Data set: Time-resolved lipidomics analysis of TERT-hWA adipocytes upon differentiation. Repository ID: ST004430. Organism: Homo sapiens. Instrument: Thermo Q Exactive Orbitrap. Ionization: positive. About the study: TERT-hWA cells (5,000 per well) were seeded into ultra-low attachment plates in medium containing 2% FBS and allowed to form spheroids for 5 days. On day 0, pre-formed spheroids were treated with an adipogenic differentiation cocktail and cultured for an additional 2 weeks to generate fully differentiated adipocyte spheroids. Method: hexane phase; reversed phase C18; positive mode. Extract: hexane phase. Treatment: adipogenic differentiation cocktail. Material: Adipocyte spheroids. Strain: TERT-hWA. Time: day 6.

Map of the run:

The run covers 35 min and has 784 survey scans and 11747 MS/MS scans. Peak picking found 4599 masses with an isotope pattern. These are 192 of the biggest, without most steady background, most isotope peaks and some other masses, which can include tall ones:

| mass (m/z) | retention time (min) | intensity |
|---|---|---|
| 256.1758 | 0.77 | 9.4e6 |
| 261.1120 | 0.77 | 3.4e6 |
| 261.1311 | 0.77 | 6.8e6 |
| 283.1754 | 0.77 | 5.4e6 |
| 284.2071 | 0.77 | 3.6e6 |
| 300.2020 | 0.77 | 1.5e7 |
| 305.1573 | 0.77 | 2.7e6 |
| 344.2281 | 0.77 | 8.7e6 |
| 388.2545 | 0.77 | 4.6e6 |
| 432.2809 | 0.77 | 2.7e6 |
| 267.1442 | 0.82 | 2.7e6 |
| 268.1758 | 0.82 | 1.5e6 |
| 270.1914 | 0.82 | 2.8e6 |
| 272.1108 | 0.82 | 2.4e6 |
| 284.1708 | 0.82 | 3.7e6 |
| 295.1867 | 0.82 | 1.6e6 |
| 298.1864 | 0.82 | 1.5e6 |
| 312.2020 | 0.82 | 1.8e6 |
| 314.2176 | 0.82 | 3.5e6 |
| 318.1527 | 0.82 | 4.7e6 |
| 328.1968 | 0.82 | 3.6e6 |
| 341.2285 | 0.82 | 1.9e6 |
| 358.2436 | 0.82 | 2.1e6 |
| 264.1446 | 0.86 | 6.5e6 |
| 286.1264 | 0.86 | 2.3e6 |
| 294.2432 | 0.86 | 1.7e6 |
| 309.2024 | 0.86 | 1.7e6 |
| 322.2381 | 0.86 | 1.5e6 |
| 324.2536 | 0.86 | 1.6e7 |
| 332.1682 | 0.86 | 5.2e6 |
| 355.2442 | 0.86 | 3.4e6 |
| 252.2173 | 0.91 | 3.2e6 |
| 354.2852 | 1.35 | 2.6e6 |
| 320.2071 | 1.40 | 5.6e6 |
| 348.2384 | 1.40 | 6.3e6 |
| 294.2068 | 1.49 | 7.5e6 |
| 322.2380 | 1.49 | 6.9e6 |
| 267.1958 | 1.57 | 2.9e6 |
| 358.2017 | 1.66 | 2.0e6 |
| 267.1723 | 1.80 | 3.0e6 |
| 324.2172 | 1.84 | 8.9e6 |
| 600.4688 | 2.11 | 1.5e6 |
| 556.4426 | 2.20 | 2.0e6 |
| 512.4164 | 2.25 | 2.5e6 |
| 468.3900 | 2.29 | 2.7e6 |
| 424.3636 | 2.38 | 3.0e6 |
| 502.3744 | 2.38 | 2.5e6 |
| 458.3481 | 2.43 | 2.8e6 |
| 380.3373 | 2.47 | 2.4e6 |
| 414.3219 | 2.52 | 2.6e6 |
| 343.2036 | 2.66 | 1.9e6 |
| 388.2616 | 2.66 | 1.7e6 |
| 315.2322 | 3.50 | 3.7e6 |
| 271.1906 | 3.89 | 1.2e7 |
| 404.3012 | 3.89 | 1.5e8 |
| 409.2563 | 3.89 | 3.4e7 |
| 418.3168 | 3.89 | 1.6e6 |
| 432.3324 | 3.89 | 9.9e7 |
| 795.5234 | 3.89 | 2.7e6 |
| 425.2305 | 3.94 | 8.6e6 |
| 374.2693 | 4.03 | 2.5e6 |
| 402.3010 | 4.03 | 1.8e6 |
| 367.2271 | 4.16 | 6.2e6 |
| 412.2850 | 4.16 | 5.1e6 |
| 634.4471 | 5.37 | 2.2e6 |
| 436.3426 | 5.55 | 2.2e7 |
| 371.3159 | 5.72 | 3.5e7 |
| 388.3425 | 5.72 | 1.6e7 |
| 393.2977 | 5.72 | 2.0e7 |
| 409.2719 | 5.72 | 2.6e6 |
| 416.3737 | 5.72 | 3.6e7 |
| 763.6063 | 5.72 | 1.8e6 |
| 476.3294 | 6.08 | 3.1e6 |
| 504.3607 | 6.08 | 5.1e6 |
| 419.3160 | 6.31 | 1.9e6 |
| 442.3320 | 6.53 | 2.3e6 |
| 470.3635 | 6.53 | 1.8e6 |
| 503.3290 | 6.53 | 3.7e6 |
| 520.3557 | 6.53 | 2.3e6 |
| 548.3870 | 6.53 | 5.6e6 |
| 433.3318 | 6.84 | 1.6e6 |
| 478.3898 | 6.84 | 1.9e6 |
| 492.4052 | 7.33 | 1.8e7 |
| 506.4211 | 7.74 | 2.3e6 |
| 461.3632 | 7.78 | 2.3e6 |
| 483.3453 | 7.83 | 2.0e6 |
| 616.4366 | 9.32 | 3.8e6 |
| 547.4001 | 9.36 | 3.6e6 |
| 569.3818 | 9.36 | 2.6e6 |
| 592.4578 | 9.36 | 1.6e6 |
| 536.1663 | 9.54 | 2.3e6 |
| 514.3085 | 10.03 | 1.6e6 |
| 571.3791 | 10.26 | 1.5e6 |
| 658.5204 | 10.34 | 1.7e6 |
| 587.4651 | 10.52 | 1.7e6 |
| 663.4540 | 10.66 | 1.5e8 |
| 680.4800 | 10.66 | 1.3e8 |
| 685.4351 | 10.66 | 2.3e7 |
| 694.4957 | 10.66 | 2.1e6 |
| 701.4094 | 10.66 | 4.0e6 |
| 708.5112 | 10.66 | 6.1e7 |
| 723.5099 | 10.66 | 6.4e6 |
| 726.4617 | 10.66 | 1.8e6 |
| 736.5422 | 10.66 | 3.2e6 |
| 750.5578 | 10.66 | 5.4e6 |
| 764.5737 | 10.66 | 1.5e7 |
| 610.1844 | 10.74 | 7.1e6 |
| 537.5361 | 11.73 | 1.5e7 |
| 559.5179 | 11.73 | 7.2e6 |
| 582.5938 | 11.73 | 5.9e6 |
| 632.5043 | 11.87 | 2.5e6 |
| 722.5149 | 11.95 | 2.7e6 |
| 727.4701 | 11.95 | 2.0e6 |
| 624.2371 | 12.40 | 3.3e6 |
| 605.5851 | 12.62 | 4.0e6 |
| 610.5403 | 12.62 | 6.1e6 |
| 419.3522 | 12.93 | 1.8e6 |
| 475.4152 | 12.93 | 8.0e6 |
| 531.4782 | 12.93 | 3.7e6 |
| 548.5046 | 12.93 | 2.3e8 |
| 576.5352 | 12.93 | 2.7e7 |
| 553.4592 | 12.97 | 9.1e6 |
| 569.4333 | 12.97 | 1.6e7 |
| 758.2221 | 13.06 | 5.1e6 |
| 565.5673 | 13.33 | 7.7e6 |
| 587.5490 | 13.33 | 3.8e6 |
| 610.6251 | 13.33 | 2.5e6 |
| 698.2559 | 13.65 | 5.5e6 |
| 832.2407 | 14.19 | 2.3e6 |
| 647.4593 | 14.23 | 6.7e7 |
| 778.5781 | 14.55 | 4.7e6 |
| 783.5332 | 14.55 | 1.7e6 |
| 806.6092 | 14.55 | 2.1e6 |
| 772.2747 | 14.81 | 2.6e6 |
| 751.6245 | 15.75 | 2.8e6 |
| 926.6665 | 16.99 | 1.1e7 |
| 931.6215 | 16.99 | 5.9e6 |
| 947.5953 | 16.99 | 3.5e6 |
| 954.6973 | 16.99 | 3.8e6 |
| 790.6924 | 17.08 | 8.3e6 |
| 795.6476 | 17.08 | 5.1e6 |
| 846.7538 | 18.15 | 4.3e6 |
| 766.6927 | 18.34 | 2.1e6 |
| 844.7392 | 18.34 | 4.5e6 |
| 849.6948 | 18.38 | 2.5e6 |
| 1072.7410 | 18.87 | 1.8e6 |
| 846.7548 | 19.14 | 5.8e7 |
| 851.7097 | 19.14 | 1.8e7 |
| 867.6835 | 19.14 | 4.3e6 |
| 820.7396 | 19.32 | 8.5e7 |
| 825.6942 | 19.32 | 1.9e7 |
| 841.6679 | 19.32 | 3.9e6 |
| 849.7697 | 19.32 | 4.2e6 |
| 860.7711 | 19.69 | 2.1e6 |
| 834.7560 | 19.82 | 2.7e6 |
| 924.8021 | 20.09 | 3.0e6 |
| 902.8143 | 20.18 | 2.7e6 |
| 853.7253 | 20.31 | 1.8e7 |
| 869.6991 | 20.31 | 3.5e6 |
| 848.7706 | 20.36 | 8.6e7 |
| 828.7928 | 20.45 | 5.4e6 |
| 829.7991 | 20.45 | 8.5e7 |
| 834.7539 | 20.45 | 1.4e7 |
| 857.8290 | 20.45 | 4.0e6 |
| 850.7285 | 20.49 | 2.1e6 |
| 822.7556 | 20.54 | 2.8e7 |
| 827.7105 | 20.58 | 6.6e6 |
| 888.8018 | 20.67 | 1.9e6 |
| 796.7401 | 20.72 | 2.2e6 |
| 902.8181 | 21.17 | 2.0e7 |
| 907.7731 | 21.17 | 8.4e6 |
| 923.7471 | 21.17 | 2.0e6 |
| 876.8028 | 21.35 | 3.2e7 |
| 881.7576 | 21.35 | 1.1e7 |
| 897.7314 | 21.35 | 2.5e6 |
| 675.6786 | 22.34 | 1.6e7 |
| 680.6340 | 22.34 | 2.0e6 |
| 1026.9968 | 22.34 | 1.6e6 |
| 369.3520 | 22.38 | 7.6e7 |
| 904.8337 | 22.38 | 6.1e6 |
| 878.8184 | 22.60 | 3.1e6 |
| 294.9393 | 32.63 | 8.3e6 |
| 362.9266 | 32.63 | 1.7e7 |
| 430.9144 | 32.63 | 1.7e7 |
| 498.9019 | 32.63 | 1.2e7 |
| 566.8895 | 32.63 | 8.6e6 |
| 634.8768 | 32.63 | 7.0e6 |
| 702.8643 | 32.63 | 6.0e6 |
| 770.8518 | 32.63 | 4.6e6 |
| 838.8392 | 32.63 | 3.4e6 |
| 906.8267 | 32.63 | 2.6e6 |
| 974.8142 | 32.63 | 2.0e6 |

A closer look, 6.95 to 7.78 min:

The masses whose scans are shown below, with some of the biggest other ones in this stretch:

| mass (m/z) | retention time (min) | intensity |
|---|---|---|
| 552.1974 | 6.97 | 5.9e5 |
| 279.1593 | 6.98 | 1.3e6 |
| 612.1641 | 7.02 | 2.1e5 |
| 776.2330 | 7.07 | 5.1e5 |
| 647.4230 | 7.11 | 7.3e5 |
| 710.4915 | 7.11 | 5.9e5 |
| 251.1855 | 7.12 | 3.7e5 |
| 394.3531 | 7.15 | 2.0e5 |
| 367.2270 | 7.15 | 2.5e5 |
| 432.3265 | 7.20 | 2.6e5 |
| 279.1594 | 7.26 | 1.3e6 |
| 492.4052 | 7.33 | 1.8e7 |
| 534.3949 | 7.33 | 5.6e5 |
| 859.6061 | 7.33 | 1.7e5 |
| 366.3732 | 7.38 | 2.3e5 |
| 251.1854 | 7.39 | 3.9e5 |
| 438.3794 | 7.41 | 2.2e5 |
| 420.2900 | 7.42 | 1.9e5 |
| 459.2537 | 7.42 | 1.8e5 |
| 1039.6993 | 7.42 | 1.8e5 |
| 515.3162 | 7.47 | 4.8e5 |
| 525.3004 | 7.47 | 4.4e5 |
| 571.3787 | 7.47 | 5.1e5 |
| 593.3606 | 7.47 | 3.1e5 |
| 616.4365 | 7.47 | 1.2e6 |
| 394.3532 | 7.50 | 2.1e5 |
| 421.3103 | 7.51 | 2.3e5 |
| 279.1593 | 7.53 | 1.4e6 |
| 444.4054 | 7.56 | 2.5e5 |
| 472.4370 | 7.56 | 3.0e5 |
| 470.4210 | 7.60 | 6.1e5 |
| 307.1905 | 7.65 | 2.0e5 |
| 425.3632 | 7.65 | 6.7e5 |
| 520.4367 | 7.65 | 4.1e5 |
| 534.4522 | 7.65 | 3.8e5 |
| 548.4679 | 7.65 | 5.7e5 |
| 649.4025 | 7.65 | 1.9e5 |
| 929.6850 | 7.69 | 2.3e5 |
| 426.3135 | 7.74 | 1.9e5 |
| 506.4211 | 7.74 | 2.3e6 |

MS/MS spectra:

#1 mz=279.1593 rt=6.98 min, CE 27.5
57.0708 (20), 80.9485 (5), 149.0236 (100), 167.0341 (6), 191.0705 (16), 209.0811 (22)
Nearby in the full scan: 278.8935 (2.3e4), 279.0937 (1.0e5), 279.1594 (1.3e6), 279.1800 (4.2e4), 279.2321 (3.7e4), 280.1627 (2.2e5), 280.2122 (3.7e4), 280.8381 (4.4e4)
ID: C16H23O4+; most likely C16H22O4 as [M+H]+. No structure assigned. (p = 0.96). Class: Benzene and substituted derivatives.
Peak formulas, by exact mass: m/z 209.0811 C11H13O4+ loss of C5H10; m/z 191.0705 C11H11O3+ loss of C5H12O; m/z 167.0341 C8H7O4+; m/z 149.0236 C8H5O3+; m/z 57.0708 C4H9+
Candidates for C16H22O4 [M+H]+, with the chance of each: 2-O-pentan-2-yl 1-O-propyl benzene-1,2-dicarboxylate, CCCOC(=O)c1ccccc1C(=O)OC(C)CCC (6%); Dibutyl phthalate, CCCCOC(=O)c1ccccc1C(=O)OCCCC (4%); Diisobutyl phthalate, CC(C)COC(=O)c1ccccc1C(=O)OCC(C)C (3%); not listed (87%)

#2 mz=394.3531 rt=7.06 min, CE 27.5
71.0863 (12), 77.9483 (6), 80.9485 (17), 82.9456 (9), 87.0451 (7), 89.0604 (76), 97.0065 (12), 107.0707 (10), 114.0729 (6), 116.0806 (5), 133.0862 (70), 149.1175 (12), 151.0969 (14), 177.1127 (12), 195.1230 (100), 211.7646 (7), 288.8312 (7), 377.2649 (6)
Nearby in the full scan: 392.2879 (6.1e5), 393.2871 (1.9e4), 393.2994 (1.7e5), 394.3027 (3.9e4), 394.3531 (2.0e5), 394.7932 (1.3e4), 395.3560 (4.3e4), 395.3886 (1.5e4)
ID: C21H48NO5+; most likely C21H44O5 as [M+NH4]+. No structure assigned. (p = 0.90).
Peak formulas, by exact mass: m/z 195.1230 C8H19O5+; m/z 151.0969 C6H15O4+; m/z 149.1175 C7H17O3+; m/z 107.0707 C4H11O3+; m/z 87.0451 C4H7O2+; m/z 71.0863 C5H11+

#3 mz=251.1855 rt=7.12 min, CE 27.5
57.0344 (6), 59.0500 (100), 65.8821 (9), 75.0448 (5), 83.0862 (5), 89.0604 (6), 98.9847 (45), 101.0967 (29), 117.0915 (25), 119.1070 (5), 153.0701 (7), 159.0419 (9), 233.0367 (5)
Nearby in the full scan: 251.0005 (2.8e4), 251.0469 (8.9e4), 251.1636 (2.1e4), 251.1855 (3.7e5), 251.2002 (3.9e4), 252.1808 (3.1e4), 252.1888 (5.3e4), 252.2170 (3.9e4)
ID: C12H27O5+; most likely C12H26O5 as [M+H]+. No structure assigned. (p = 0.98). Class: Organooxygen compounds.
Peak formulas, by exact mass: m/z 119.1070 C6H15O2+; m/z 117.0915 C6H13O2+; m/z 101.0967 C6H13O+; m/z 89.0604 C4H9O2+; m/z 83.0862 C6H11+; m/z 75.0448 C3H7O2+; m/z 59.0500 C3H7O+; m/z 57.0344 C3H5O+
Candidates for C12H26O5 [M+H]+, with the chance of each: Tetrapropylene glycol, CC(O)COC(C)COC(C)COC(C)CO (31%); 1-[2-[2-(2-hydroxypropoxy)propoxy]propoxy]propan-2-ol, CC(O)COCC(C)OCC(C)OCC(C)O (6%); 3-[3-[3-(3-hydroxypropoxy)propoxy]propoxy]propan-1-ol, OCCCOCCCOCCCOCCCO (5%); CC(O)COC(C)COCC(C)OCC(C)O (3%); not listed (55%)

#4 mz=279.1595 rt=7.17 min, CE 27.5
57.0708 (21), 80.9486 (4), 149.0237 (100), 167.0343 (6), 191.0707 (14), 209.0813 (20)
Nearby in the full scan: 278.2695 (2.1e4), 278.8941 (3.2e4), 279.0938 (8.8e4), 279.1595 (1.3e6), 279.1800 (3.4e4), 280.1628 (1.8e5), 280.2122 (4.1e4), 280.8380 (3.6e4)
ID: C16H23O4+; most likely C16H22O4 as [M+H]+. No structure assigned. (p = 0.96). Class: Benzene and substituted derivatives.
Peak formulas, by exact mass: m/z 209.0813 C11H13O4+ loss of C5H10; m/z 191.0707 C11H11O3+ loss of C5H12O; m/z 167.0343 C8H7O4+; m/z 149.0237 C8H5O3+; m/z 57.0708 C4H9+
Candidates for C16H22O4 [M+H]+, with the chance of each: 2-O-pentan-2-yl 1-O-propyl benzene-1,2-dicarboxylate, CCCOC(=O)c1ccccc1C(=O)OC(C)CCC (6%); Dibutyl phthalate, CCCCOC(=O)c1ccccc1C(=O)OCCCC (4%); Diisobutyl phthalate, CC(C)COC(=O)c1ccccc1C(=O)OCC(C)C (3%); not listed (87%)

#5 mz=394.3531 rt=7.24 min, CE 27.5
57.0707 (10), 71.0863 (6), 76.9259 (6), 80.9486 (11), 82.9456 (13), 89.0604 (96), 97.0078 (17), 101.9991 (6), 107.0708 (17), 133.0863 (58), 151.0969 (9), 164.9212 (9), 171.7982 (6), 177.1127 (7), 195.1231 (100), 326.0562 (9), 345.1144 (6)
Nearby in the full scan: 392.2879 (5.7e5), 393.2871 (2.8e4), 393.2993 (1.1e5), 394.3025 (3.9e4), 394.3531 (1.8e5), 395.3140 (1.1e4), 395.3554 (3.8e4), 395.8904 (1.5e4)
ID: C21H48NO5+; most likely C21H44O5 as [M+NH4]+. No structure assigned. (p = 0.96). Class: Organooxygen compounds.
Peak formulas, by exact mass: m/z 195.1231 C8H19O5+; m/z 151.0969 C6H15O4+; m/z 107.0708 C4H11O3+; m/z 71.0863 C5H11+; m/z 57.0707 C4H9+
Candidates for C21H44O5 [M+NH4]+, with the chance of each: 2-[2-[2-(2-tridecoxyethoxy)ethoxy]ethoxy]ethanol, CCCCCCCCCCCCCOCCOCCOCCOCCO (13%); 2-[2-[2-(2-tridecan-7-yloxyethoxy)ethoxy]ethoxy]ethanol, CCCCCCC(CCCCCC)OCCOCCOCCOCCO (6%); CCCCCCCCCCCC(C)OCCOCCOCCOCCO (in silico) (4%); not listed (77%)

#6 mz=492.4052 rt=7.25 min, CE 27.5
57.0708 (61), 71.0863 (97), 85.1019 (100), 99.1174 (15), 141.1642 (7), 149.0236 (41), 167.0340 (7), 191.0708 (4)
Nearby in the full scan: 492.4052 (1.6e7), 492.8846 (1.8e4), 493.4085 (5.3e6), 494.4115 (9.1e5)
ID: C30H54NO4+; most likely C30H50O4 as [M+NH4]+. No structure assigned. (p = 0.94). Class: Benzene and substituted derivatives.
Peak formulas, by exact mass: m/z 191.0708 C11H11O3+; m/z 167.0340 C8H7O4+; m/z 149.0236 C8H5O3+; m/z 141.1642 C10H21+; m/z 99.1174 C7H15+; m/z 85.1019 C6H13+; m/z 71.0863 C5H11+; m/z 57.0708 C4H9+
Candidates for C30H50O4 [M+NH4]+, with the chance of each: Diundecyl phthalate, CCCCCCCCCCCOC(=O)c1ccccc1C(=O)OCCCCCCCCCCC (15%); bis(9-methyldecyl) benzene-1,2-dicarboxylate, CC(C)CCCCCCCCOC(=O)c1ccccc1C(=O)OCCCCCCCCC(C)C (11%); 1-O-decyl 2-O-dodecyl benzene-1,2-dicarboxylate, CCCCCCCCCCCCOC(=O)c1ccccc1C(=O)OCCCCCCCCCC (4%); not listed (70%)

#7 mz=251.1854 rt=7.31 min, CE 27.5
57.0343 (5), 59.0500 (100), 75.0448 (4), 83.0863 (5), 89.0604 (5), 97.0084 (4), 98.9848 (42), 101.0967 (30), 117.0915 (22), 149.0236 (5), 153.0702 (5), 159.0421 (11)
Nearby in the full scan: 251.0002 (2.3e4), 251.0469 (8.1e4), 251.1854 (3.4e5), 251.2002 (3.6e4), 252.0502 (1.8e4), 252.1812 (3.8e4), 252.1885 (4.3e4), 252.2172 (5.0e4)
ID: C12H27O5+; most likely C12H26O5 as [M+H]+. No structure assigned. (p = 0.98). Class: Organooxygen compounds.
Peak formulas, by exact mass: m/z 117.0915 C6H13O2+; m/z 101.0967 C6H13O+; m/z 89.0604 C4H9O2+; m/z 83.0863 C6H11+; m/z 75.0448 C3H7O2+; m/z 59.0500 C3H7O+; m/z 57.0343 C3H5O+
Candidates for C12H26O5 [M+H]+, with the chance of each: Tetrapropylene glycol, CC(O)COC(C)COC(C)COC(C)CO (31%); 1-[2-[2-(2-hydroxypropoxy)propoxy]propoxy]propan-2-ol, CC(O)COCC(C)OCC(C)OCC(C)O (6%); 3-[3-[3-(3-hydroxypropoxy)propoxy]propoxy]propan-1-ol, OCCCOCCCOCCCOCCCO (5%); CC(O)COC(C)COCC(C)OCC(C)O (3%); not listed (55%)

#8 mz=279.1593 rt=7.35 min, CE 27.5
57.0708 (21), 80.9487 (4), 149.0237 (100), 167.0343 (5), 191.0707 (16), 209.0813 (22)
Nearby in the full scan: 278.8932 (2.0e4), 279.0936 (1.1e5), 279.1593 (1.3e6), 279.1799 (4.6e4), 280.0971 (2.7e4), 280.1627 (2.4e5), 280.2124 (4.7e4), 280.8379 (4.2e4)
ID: C16H23O4+; most likely C16H22O4 as [M+H]+. No structure assigned. (p = 0.96). Class: Benzene and substituted derivatives.
Peak formulas, by exact mass: m/z 209.0813 C11H13O4+ loss of C5H10; m/z 191.0707 C11H11O3+ loss of C5H12O; m/z 167.0343 C8H7O4+; m/z 149.0237 C8H5O3+; m/z 57.0708 C4H9+
Candidates for C16H22O4 [M+H]+, with the chance of each: 2-O-pentan-2-yl 1-O-propyl benzene-1,2-dicarboxylate, CCCOC(=O)c1ccccc1C(=O)OC(C)CCC (6%); Dibutyl phthalate, CCCCOC(=O)c1ccccc1C(=O)OCCCC (4%); Diisobutyl phthalate, CC(C)COC(=O)c1ccccc1C(=O)OCC(C)C (3%); not listed (87%)

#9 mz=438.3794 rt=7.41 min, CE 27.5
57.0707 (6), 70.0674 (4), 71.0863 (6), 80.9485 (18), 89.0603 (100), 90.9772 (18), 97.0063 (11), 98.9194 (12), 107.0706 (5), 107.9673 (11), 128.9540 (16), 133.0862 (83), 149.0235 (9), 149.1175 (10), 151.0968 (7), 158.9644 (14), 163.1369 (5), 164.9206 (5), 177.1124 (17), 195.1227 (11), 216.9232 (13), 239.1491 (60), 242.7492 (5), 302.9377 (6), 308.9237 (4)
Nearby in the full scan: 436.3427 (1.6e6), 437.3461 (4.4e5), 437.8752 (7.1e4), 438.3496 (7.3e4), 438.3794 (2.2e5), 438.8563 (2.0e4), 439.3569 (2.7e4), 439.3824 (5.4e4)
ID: C23H52NO6+; most likely C23H48O6 as [M+NH4]+. No structure assigned. (p = 0.91). Class: Organooxygen compounds.
Peak formulas, by exact mass: m/z 239.1491 C10H23O6+; m/z 195.1227 C8H19O5+; m/z 151.0968 C6H15O4+; m/z 149.1175 C7H17O3+; m/z 107.0706 C4H11O3+; m/z 71.0863 C5H11+; m/z 57.0707 C4H9+
Candidates for C23H48O6 [M+NH4]+, with the chance of each: 2-[2-[2-[2-(2-tridecoxyethoxy)ethoxy]ethoxy]ethoxy]ethanol, CCCCCCCCCCCCCOCCOCCOCCOCCOCCO (31%); CCCCCCCCCCCC(C)OCCOCCOCCOCCOCCO (in silico) (5%); not listed (64%)

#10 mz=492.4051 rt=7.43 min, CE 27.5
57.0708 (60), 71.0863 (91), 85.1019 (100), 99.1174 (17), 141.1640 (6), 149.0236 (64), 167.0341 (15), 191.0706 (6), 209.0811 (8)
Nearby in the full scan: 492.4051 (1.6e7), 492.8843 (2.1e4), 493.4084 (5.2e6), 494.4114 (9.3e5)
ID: C30H54NO4+; most likely C30H50O4 as [M+NH4]+. No structure assigned. (p = 0.93). Class: Benzene and substituted derivatives.
Peak formulas, by exact mass: m/z 209.0811 C11H13O4+; m/z 191.0706 C11H11O3+; m/z 167.0341 C8H7O4+; m/z 149.0236 C8H5O3+; m/z 141.1640 C10H21+; m/z 99.1174 C7H15+; m/z 85.1019 C6H13+; m/z 71.0863 C5H11+; m/z 57.0708 C4H9+
Candidates for C30H50O4 [M+NH4]+, with the chance of each: Diundecyl phthalate, CCCCCCCCCCCOC(=O)c1ccccc1C(=O)OCCCCCCCCCCC (15%); bis(9-methyldecyl) benzene-1,2-dicarboxylate, CC(C)CCCCCCCCOC(=O)c1ccccc1C(=O)OCCCCCCCCC(C)C (11%); 1-O-decyl 2-O-dodecyl benzene-1,2-dicarboxylate, CCCCCCCCCCCCOC(=O)c1ccccc1C(=O)OCCCCCCCCCC (4%); not listed (70%)

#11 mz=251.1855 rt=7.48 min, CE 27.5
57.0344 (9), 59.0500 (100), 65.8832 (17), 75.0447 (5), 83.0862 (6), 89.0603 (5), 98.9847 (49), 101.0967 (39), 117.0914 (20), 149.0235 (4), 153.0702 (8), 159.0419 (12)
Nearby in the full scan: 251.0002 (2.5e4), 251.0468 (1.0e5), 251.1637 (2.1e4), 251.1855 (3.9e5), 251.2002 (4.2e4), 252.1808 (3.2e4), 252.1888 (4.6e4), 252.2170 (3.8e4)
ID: C12H27O5+; most likely C12H26O5 as [M+H]+. No structure assigned. (p = 0.98). Class: Organooxygen compounds.
Peak formulas, by exact mass: m/z 117.0914 C6H13O2+; m/z 101.0967 C6H13O+; m/z 89.0603 C4H9O2+; m/z 83.0862 C6H11+; m/z 75.0447 C3H7O2+; m/z 59.0500 C3H7O+; m/z 57.0344 C3H5O+
Candidates for C12H26O5 [M+H]+, with the chance of each: Tetrapropylene glycol, CC(O)COC(C)COC(C)COC(C)CO (31%); 1-[2-[2-(2-hydroxypropoxy)propoxy]propoxy]propan-2-ol, CC(O)COCC(C)OCC(C)OCC(C)O (6%); 3-[3-[3-(3-hydroxypropoxy)propoxy]propoxy]propan-1-ol, OCCCOCCCOCCCOCCCO (5%); CC(O)COC(C)COCC(C)OCC(C)O (3%); not listed (55%)

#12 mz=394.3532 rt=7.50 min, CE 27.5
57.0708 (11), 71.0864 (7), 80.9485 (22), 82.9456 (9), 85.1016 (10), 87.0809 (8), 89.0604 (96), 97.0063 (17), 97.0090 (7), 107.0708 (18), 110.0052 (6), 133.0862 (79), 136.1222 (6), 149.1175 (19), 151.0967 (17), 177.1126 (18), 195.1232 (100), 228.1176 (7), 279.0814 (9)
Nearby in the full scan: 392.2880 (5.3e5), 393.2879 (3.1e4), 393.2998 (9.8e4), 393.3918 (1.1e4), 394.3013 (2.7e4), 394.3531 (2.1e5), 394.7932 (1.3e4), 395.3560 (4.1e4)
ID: C21H48NO5+; most likely C21H44O5 as [M+NH4]+. No structure assigned. (p = 0.94).
Peak formulas, by exact mass: m/z 195.1232 C8H19O5+; m/z 151.0967 C6H15O4+; m/z 149.1175 C7H17O3+; m/z 107.0708 C4H11O3+; m/z 87.0809 C5H11O+; m/z 85.1016 C6H13+; m/z 71.0864 C5H11+; m/z 57.0708 C4H9+

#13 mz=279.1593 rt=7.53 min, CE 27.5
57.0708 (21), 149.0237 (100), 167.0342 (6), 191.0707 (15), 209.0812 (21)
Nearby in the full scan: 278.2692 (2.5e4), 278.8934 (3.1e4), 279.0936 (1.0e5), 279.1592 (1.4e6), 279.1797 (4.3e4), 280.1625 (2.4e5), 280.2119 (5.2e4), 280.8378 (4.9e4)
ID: C16H23O4+; most likely C16H22O4 as [M+H]+. No structure assigned. (p = 0.96). Class: Benzene and substituted derivatives.
Peak formulas, by exact mass: m/z 209.0812 C11H13O4+ loss of C5H10; m/z 191.0707 C11H11O3+ loss of C5H12O; m/z 167.0342 C8H7O4+; m/z 149.0237 C8H5O3+; m/z 57.0708 C4H9+
Candidates for C16H22O4 [M+H]+, with the chance of each: 2-O-pentan-2-yl 1-O-propyl benzene-1,2-dicarboxylate, CCCOC(=O)c1ccccc1C(=O)OC(C)CCC (6%); Dibutyl phthalate, CCCCOC(=O)c1ccccc1C(=O)OCCCC (4%); Diisobutyl phthalate, CC(C)COC(=O)c1ccccc1C(=O)OCC(C)C (3%); not listed (87%)

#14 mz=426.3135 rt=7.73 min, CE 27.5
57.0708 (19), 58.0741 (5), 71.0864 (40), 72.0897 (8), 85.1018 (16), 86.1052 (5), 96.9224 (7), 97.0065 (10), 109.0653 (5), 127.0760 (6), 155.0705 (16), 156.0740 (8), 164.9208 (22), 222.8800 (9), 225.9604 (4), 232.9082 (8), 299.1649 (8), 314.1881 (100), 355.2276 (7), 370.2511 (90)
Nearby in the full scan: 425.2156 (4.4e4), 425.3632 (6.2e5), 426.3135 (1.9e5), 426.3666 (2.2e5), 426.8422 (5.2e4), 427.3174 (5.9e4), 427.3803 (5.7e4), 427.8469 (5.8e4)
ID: Mass differences fit C4H8 to 370.2511. Low-mass fragments fit 155.0705 C8H11O3+, 127.0760 C7H11O2+, 109.0653 C7H9O+, 85.1018 C6H13+, 71.0864 C5H11+. The spectrum may be mixed.

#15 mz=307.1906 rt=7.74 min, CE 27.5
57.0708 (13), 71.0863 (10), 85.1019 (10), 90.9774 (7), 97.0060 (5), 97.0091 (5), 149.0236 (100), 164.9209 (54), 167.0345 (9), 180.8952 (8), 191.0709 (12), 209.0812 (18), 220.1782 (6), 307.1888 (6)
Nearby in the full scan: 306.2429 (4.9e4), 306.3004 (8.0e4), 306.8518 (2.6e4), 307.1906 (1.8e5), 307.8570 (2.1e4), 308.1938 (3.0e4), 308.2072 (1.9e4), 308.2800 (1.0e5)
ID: C18H27O4+; most likely C18H26O4 as [M+H]+. No structure assigned. (p = 0.92).
Peak formulas, by exact mass: m/z 307.1888 C18H27O4+ (precursor); m/z 209.0812 C11H13O4+ loss of C7H14; m/z 191.0709 C11H11O3+; m/z 167.0345 C8H7O4+; m/z 149.0236 C8H5O3+; m/z 85.1019 C6H13+; m/z 71.0863 C5H11+; m/z 57.0708 C4H9+

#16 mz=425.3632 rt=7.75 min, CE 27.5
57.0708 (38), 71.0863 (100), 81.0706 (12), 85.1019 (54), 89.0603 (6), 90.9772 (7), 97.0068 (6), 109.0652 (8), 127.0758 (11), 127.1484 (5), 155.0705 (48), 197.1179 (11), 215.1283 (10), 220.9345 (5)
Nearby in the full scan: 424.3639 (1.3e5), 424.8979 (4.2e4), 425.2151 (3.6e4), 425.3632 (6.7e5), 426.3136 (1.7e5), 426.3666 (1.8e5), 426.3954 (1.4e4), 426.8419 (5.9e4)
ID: C26H48O4, seen as [M+H]+. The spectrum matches DINCH, C1CCCC(C(=O)OCCCCCCC(C)C)C1C(=O)OCCCCCCC(C)C (MSI level 2). Stereochemistry is not determined.
Peak formulas, by exact mass: m/z 155.0705 C8H11O3+; m/z 127.1484 C9H19+; m/z 127.0758 C7H11O2+; m/z 109.0652 C7H9O+; m/z 85.1019 C6H13+; m/z 81.0706 C6H9+; m/z 71.0863 C5H11+; m/z 57.0708 C4H9+

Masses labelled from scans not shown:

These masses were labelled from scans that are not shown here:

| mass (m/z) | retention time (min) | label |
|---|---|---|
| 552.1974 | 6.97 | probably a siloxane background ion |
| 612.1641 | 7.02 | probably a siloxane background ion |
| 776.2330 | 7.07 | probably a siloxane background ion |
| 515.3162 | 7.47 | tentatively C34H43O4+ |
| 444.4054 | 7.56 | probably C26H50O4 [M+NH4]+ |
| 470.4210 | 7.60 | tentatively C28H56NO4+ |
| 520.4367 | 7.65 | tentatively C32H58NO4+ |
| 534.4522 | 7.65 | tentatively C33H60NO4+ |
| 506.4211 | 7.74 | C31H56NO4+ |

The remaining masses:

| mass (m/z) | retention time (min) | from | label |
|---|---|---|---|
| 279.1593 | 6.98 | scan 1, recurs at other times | probably C16H22O4 [M+H]+ (perhaps background, or a peak's tail) |
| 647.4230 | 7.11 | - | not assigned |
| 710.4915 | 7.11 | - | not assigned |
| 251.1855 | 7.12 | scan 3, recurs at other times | probably C12H26O5 [M+H]+ (perhaps background, or a peak's tail) |
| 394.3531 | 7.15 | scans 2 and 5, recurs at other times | probably C21H44O5 [M+NH4]+ (perhaps background, or a peak's tail) |
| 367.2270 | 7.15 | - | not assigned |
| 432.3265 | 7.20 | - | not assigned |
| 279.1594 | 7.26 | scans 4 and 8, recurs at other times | probably C16H22O4 [M+H]+ (perhaps background, or a peak's tail) |
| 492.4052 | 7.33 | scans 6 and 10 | probably C30H50O4 [M+NH4]+ |
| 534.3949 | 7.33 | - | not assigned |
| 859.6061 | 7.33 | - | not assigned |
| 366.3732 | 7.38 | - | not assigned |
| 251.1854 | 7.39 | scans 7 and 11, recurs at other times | probably C12H26O5 [M+H]+ (perhaps background, or a peak's tail) |
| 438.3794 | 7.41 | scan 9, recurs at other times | probably C23H48O6 [M+NH4]+ (perhaps background, or a peak's tail) |
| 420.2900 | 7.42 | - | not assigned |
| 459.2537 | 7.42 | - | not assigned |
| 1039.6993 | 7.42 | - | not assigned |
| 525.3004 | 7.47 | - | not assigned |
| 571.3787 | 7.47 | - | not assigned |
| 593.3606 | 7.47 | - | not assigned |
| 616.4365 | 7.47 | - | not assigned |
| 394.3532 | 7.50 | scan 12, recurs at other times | probably C21H44O5 [M+NH4]+ (perhaps background, or a peak's tail) |
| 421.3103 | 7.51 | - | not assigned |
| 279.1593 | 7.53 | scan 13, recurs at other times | probably C16H22O4 [M+H]+ (perhaps background, or a peak's tail) |
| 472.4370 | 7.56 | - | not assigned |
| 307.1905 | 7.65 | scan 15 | probably C18H26O4 [M+H]+ |
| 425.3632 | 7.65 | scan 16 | putatively DINCH, C26H48O4 [M+H]+, usually a lab contaminant |
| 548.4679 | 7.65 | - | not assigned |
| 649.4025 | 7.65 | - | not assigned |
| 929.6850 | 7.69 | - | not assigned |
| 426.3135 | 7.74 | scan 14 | not assigned |